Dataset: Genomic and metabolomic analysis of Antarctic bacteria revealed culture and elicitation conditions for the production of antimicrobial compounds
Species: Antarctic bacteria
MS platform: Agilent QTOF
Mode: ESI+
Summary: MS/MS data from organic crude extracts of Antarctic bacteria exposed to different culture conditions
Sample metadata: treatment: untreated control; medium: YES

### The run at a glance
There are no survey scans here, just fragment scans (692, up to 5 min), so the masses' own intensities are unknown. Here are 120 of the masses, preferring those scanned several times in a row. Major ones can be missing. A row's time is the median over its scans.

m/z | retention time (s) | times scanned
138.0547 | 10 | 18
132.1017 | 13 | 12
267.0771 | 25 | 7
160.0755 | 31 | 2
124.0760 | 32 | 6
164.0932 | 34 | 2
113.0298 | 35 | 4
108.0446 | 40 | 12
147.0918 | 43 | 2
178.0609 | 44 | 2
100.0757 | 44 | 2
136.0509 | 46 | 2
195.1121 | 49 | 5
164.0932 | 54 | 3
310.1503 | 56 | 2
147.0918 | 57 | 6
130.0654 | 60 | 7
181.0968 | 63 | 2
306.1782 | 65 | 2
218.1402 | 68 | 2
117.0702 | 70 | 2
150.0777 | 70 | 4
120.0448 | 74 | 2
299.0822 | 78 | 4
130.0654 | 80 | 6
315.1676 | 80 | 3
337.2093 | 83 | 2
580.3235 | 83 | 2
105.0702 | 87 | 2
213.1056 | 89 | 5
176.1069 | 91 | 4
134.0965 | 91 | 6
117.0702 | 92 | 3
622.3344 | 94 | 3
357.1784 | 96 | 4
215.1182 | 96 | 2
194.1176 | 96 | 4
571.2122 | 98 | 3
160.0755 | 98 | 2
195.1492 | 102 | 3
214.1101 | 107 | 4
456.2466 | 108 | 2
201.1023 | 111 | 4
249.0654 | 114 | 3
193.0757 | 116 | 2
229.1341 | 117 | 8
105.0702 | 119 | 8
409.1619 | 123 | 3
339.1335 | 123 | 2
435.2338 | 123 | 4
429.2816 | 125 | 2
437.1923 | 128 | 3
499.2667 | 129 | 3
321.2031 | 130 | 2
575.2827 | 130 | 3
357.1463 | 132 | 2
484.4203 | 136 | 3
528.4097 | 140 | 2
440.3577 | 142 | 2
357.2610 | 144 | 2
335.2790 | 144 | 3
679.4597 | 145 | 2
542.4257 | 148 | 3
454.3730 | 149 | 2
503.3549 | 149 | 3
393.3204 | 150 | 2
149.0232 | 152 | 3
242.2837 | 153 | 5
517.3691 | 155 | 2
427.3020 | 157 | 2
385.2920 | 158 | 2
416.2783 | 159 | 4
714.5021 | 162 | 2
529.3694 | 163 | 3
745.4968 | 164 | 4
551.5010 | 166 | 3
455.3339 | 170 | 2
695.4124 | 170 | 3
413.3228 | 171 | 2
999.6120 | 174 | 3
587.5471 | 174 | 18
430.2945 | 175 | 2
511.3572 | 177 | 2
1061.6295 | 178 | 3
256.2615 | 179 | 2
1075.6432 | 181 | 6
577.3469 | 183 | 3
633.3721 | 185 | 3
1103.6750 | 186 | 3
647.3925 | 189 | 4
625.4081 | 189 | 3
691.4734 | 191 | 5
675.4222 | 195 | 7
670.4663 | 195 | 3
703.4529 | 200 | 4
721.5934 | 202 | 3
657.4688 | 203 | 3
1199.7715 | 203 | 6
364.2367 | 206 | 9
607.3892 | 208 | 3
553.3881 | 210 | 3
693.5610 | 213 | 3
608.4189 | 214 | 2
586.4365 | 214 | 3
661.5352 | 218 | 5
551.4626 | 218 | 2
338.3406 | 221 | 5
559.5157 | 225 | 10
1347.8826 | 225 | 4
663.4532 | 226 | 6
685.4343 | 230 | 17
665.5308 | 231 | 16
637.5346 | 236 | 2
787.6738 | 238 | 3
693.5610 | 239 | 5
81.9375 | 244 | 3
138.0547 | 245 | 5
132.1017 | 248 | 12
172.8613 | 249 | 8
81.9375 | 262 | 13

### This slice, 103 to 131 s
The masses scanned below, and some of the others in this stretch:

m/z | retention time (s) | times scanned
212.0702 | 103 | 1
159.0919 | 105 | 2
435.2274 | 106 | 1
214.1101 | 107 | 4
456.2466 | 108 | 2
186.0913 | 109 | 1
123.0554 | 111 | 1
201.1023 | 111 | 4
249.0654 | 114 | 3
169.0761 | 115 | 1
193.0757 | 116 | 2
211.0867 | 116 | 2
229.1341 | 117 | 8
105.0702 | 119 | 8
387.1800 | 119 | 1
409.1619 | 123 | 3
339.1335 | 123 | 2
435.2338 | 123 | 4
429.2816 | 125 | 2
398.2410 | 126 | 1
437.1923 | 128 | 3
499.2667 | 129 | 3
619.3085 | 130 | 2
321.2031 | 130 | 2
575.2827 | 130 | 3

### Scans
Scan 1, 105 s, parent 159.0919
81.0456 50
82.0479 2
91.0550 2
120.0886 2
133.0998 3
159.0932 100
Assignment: Mass differences fit C6H6 to 81.0456. Candidate ion formulas, none certain: C10H11N2+ 0.78. If right, neutral C10H10N2, [M+H]+. Under C10H11N2+: peaks explained: 91.0550 C7H7+, 81.0456 C4H5N2+.

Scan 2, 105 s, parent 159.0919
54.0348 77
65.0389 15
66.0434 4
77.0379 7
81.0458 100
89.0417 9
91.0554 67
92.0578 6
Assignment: Tentative composition C10H11N2+. A better scan would help confirm this.
Peaks:
54.0348 C3H4N+
65.0389 C5H5+ loss of C5H6N2
77.0379 C6H5+ loss of C4H6N2
81.0458 C4H5N2+ loss of C6H6
91.0554 C7H7+ loss of C3H4N2

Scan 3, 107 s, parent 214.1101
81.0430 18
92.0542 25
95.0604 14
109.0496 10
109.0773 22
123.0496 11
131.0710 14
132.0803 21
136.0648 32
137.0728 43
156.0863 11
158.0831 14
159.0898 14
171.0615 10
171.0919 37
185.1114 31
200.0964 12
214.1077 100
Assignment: Mass differences fit C6H6 to 136.0648. Low-mass fragments fit 95.0604 C5H7N2+.

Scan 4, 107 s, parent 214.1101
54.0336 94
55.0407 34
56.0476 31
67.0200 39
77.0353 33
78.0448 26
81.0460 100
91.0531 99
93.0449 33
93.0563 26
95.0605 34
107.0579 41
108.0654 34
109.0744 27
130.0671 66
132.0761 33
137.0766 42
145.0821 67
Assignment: Low-mass fragments fit 95.0605 C5H7N2+, 81.0460 C4H5N2+, 56.0476 C3H6N+, 54.0336 C3H4N+.

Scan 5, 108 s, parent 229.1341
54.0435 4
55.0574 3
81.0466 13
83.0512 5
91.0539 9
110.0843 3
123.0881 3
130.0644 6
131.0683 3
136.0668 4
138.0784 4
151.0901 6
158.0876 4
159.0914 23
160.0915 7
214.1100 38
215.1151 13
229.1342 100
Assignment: Ion C14H17N2O+, likely [M+H]+ of C14H16N2O; structure open. A better scan would help confirm this.
Structure candidates for C14H16N2O [M+H]+, most likely first:
Aureusimine B, CC(C)c1ncc(Cc2ccccc2)[nH]c1=O 17%
something else 83%
Peaks:
91.0539 C7H7+
130.0644 C9H8N+ loss of C5H9NO
159.0914 C10H11N2+ loss of C4H6O
229.1342 C14H17N2O+ precursor

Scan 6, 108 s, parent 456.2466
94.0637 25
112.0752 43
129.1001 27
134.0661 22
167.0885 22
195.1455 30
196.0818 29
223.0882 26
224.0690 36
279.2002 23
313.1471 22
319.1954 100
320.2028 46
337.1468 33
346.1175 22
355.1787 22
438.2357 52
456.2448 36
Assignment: Mass differences fit H2O to 438.2357.

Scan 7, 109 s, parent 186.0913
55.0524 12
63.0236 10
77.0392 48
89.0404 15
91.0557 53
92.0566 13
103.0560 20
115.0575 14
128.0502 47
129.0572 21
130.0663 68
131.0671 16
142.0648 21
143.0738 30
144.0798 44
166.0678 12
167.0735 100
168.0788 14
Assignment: Ion C12H12NO+, likely [M+H]+ of C12H11NO; structure open.
Peaks:
55.0524 C4H7+
63.0236 C5H3+
77.0392 C6H5+
128.0502 C9H6N+ loss of C3H6O
130.0663 C9H8N+ loss of C3H4O
142.0648 C10H8N+ loss of C2H4O
144.0798 C10H10N+ loss of C2H2O

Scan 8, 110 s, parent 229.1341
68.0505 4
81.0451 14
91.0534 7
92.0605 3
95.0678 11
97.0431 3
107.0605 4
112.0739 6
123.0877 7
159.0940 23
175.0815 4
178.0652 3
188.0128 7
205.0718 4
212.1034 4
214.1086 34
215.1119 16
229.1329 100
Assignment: Ion formula C14H17N2O+; adduct and structure open. A better scan would help confirm this.

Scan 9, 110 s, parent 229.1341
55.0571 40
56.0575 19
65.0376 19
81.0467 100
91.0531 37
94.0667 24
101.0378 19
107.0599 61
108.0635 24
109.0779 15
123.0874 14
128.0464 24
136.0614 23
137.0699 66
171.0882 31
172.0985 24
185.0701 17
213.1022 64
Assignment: Ion formula C14H17N2O+; adduct and structure open. A better scan would help confirm this. Much of the strong signal is not assigned to this ion.

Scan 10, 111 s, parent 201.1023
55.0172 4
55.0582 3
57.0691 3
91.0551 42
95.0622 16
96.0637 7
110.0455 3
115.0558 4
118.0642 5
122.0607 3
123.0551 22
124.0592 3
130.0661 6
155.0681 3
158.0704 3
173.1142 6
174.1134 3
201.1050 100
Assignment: Mass differences fit C6H6 to 123.0551. Low-mass fragments fit 57.0691 C4H9+, 55.0172 C3H3O+.

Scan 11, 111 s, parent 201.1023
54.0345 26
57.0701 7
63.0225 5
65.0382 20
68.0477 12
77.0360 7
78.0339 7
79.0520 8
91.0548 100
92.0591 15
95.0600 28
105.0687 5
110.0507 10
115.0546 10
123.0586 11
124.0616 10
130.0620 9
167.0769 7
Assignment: Ion C12H13N2O+, likely [M+H]+ of C12H12N2O; structure open.
Peaks:
54.0345 C3H4N+
57.0701 C4H9+
63.0225 C5H3+
65.0382 C5H5+
68.0477 C4H6N+
78.0339 C5H4N+
91.0548 C7H7+
95.0600 C5H7N2+
105.0687 C8H9+ loss of C4H4N2O
115.0546 C9H7+ loss of C3H6N2O

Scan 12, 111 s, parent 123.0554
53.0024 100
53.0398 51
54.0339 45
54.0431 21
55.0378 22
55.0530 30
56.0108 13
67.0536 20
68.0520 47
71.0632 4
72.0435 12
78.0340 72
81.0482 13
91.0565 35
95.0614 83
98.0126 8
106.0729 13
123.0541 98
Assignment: Ion C6H7N2O+, likely [M+H]+ of C6H6N2O; structure open.
Peaks:
53.0024 C3HO+ loss of C3H6N2
53.0398 C4H5+ loss of C2H2N2O
54.0339 C3H4N+ loss of C3H3NO
55.0530 C4H7+ loss of C2N2O
67.0536 C5H7+ loss of CN2O
78.0340 C5H4N+ loss of CH3NO
95.0614 C5H7N2+ loss of CO
123.0541 C6H7N2O+ precursor

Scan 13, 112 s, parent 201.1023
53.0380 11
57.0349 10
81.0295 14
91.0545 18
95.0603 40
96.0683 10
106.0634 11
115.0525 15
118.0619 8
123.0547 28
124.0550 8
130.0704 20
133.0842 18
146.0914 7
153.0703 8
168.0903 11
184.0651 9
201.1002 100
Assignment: Tentative composition C12H13N2O+.
Peaks:
53.0380 C4H5+
57.0349 C3H5O+
91.0545 C7H7+
95.0603 C5H7N2+
106.0634 C7H8N+ loss of C5H5NO
115.0525 C9H7+ loss of C3H6N2O
123.0547 C6H7N2O+ loss of C6H6
201.1002 C12H13N2O+ precursor

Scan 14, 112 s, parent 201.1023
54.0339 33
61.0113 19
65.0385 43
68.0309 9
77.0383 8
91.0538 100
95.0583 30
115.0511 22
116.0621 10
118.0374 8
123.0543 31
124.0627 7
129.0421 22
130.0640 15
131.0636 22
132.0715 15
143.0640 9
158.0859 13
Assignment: Ion C12H13N2O+, likely [M+H]+ of C12H12N2O; structure open.
Peaks:
54.0339 C3H4N+
65.0385 C5H5+
77.0383 C6H5+
91.0538 C7H7+
123.0543 C6H7N2O+ loss of C6H6
130.0640 C9H8N+ loss of C3H5NO

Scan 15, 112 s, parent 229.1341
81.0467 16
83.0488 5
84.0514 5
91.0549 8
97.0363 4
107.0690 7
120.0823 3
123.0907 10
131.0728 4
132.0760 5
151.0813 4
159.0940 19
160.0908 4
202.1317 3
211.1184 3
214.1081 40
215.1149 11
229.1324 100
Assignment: Ion C14H17N2O+, likely [M+H]+ of C14H16N2O; structure open. A better scan would help confirm this.
Structure candidates for C14H16N2O [M+H]+, most likely first:
Aureusimine B, CC(C)c1ncc(Cc2ccccc2)[nH]c1=O 15%
something else 85%
Peaks:
83.0488 C5H7O+
91.0549 C7H7+
123.0907 C7H11N2+
229.1324 C14H17N2O+ precursor

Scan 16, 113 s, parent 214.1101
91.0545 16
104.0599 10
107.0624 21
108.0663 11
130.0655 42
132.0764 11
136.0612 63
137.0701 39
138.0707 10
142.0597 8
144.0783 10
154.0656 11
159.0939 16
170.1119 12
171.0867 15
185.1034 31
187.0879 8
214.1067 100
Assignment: Low-mass fragments fit 91.0545 C7H7+. Commonly read as 91.0545 (benzyl or tropylium), though other structures fit.

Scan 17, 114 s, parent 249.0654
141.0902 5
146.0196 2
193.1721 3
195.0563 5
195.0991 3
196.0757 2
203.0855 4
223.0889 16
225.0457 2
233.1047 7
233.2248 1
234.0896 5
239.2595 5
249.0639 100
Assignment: Tentative composition C15H9N2O2+. A better scan would help confirm this.

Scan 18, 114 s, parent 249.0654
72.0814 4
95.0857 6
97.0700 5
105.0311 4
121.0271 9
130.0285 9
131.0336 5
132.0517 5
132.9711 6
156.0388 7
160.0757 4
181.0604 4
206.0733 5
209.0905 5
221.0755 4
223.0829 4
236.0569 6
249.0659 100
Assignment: [M+H]+ of C15H8N2O2; best candidate, uncertain: Tryptanthrin, O=C1c2ccccc2-n2c1nc1ccccc1c2=O.

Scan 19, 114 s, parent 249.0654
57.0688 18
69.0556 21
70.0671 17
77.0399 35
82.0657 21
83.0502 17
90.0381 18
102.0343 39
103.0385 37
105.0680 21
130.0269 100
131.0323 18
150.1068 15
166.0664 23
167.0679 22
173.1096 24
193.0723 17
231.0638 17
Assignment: [M+H]+ of C15H8N2O2; best candidate, uncertain: Tryptanthrin, O=C1c2ccccc2-n2c1nc1ccccc1c2=O.

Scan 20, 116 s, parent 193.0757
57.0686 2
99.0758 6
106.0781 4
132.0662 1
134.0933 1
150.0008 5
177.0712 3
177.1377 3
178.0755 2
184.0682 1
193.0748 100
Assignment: Tentative composition C13H9N2+. This ion alone may not settle the call.

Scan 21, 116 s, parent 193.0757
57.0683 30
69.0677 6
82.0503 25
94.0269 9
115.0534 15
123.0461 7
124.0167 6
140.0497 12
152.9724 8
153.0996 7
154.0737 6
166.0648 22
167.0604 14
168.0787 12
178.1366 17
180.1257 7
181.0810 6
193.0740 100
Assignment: Tentative composition C13H9N2+. This ion alone may not settle the call.

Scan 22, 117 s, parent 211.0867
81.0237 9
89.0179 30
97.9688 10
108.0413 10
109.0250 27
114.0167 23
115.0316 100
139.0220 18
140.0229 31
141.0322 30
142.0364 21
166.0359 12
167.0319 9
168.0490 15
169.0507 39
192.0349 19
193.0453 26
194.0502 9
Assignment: Ion formula C13H11N2O+; adduct and structure open. A better scan would help confirm this. Much of the strong signal is not assigned to this ion.

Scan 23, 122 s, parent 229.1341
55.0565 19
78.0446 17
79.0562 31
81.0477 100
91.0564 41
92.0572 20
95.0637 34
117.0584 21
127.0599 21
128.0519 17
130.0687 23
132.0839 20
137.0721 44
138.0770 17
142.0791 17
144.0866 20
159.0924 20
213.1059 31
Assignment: Unknown.

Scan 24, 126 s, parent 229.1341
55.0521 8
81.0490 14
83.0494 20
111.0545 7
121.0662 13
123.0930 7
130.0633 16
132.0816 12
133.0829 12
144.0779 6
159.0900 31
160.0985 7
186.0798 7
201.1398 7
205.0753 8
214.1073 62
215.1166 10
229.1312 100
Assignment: Mass differences fit CO to 201.1398. Candidate ion formulas, none certain: C14H17N2O+ 0.45.

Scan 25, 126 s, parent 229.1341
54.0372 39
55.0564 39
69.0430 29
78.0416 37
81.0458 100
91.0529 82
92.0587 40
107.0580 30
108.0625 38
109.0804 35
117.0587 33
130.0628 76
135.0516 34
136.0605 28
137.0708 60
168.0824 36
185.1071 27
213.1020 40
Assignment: Low-mass fragments fit 81.0458 C4H5N2+, 69.0430 C3H5N2+.

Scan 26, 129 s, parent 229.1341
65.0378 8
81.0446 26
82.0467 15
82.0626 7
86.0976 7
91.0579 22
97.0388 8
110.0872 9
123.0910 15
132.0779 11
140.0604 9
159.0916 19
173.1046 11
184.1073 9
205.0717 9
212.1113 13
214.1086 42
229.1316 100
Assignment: Low-mass fragments fit 86.0976 C5H12N+, 81.0446 C4H5N2+. Commonly read as 86.0976 (leucine or isoleucine immonium), though other structures fit.

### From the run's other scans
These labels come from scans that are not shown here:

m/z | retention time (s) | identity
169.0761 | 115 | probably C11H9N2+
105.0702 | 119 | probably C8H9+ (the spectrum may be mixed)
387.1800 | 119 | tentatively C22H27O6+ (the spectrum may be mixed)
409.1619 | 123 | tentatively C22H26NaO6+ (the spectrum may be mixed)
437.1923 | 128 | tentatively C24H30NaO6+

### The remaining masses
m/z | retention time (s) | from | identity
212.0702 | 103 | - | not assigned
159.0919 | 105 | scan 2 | tentatively C10H11N2+
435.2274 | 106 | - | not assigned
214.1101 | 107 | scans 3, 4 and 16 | not assigned
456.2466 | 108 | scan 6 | not assigned
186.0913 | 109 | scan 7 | probably C12H11NO [M+H]+
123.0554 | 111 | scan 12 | probably C6H6N2O [M+H]+
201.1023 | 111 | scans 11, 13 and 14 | probably C12H12N2O [M+H]+
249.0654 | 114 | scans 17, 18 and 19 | tentatively Tryptanthrin, C15H8N2O2 [M+H]+
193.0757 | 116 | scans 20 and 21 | tentatively C13H9N2+
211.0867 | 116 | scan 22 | probably C13H11N2O+ (the spectrum may be mixed)
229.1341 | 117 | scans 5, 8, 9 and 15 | probably C14H16N2O [M+H]+
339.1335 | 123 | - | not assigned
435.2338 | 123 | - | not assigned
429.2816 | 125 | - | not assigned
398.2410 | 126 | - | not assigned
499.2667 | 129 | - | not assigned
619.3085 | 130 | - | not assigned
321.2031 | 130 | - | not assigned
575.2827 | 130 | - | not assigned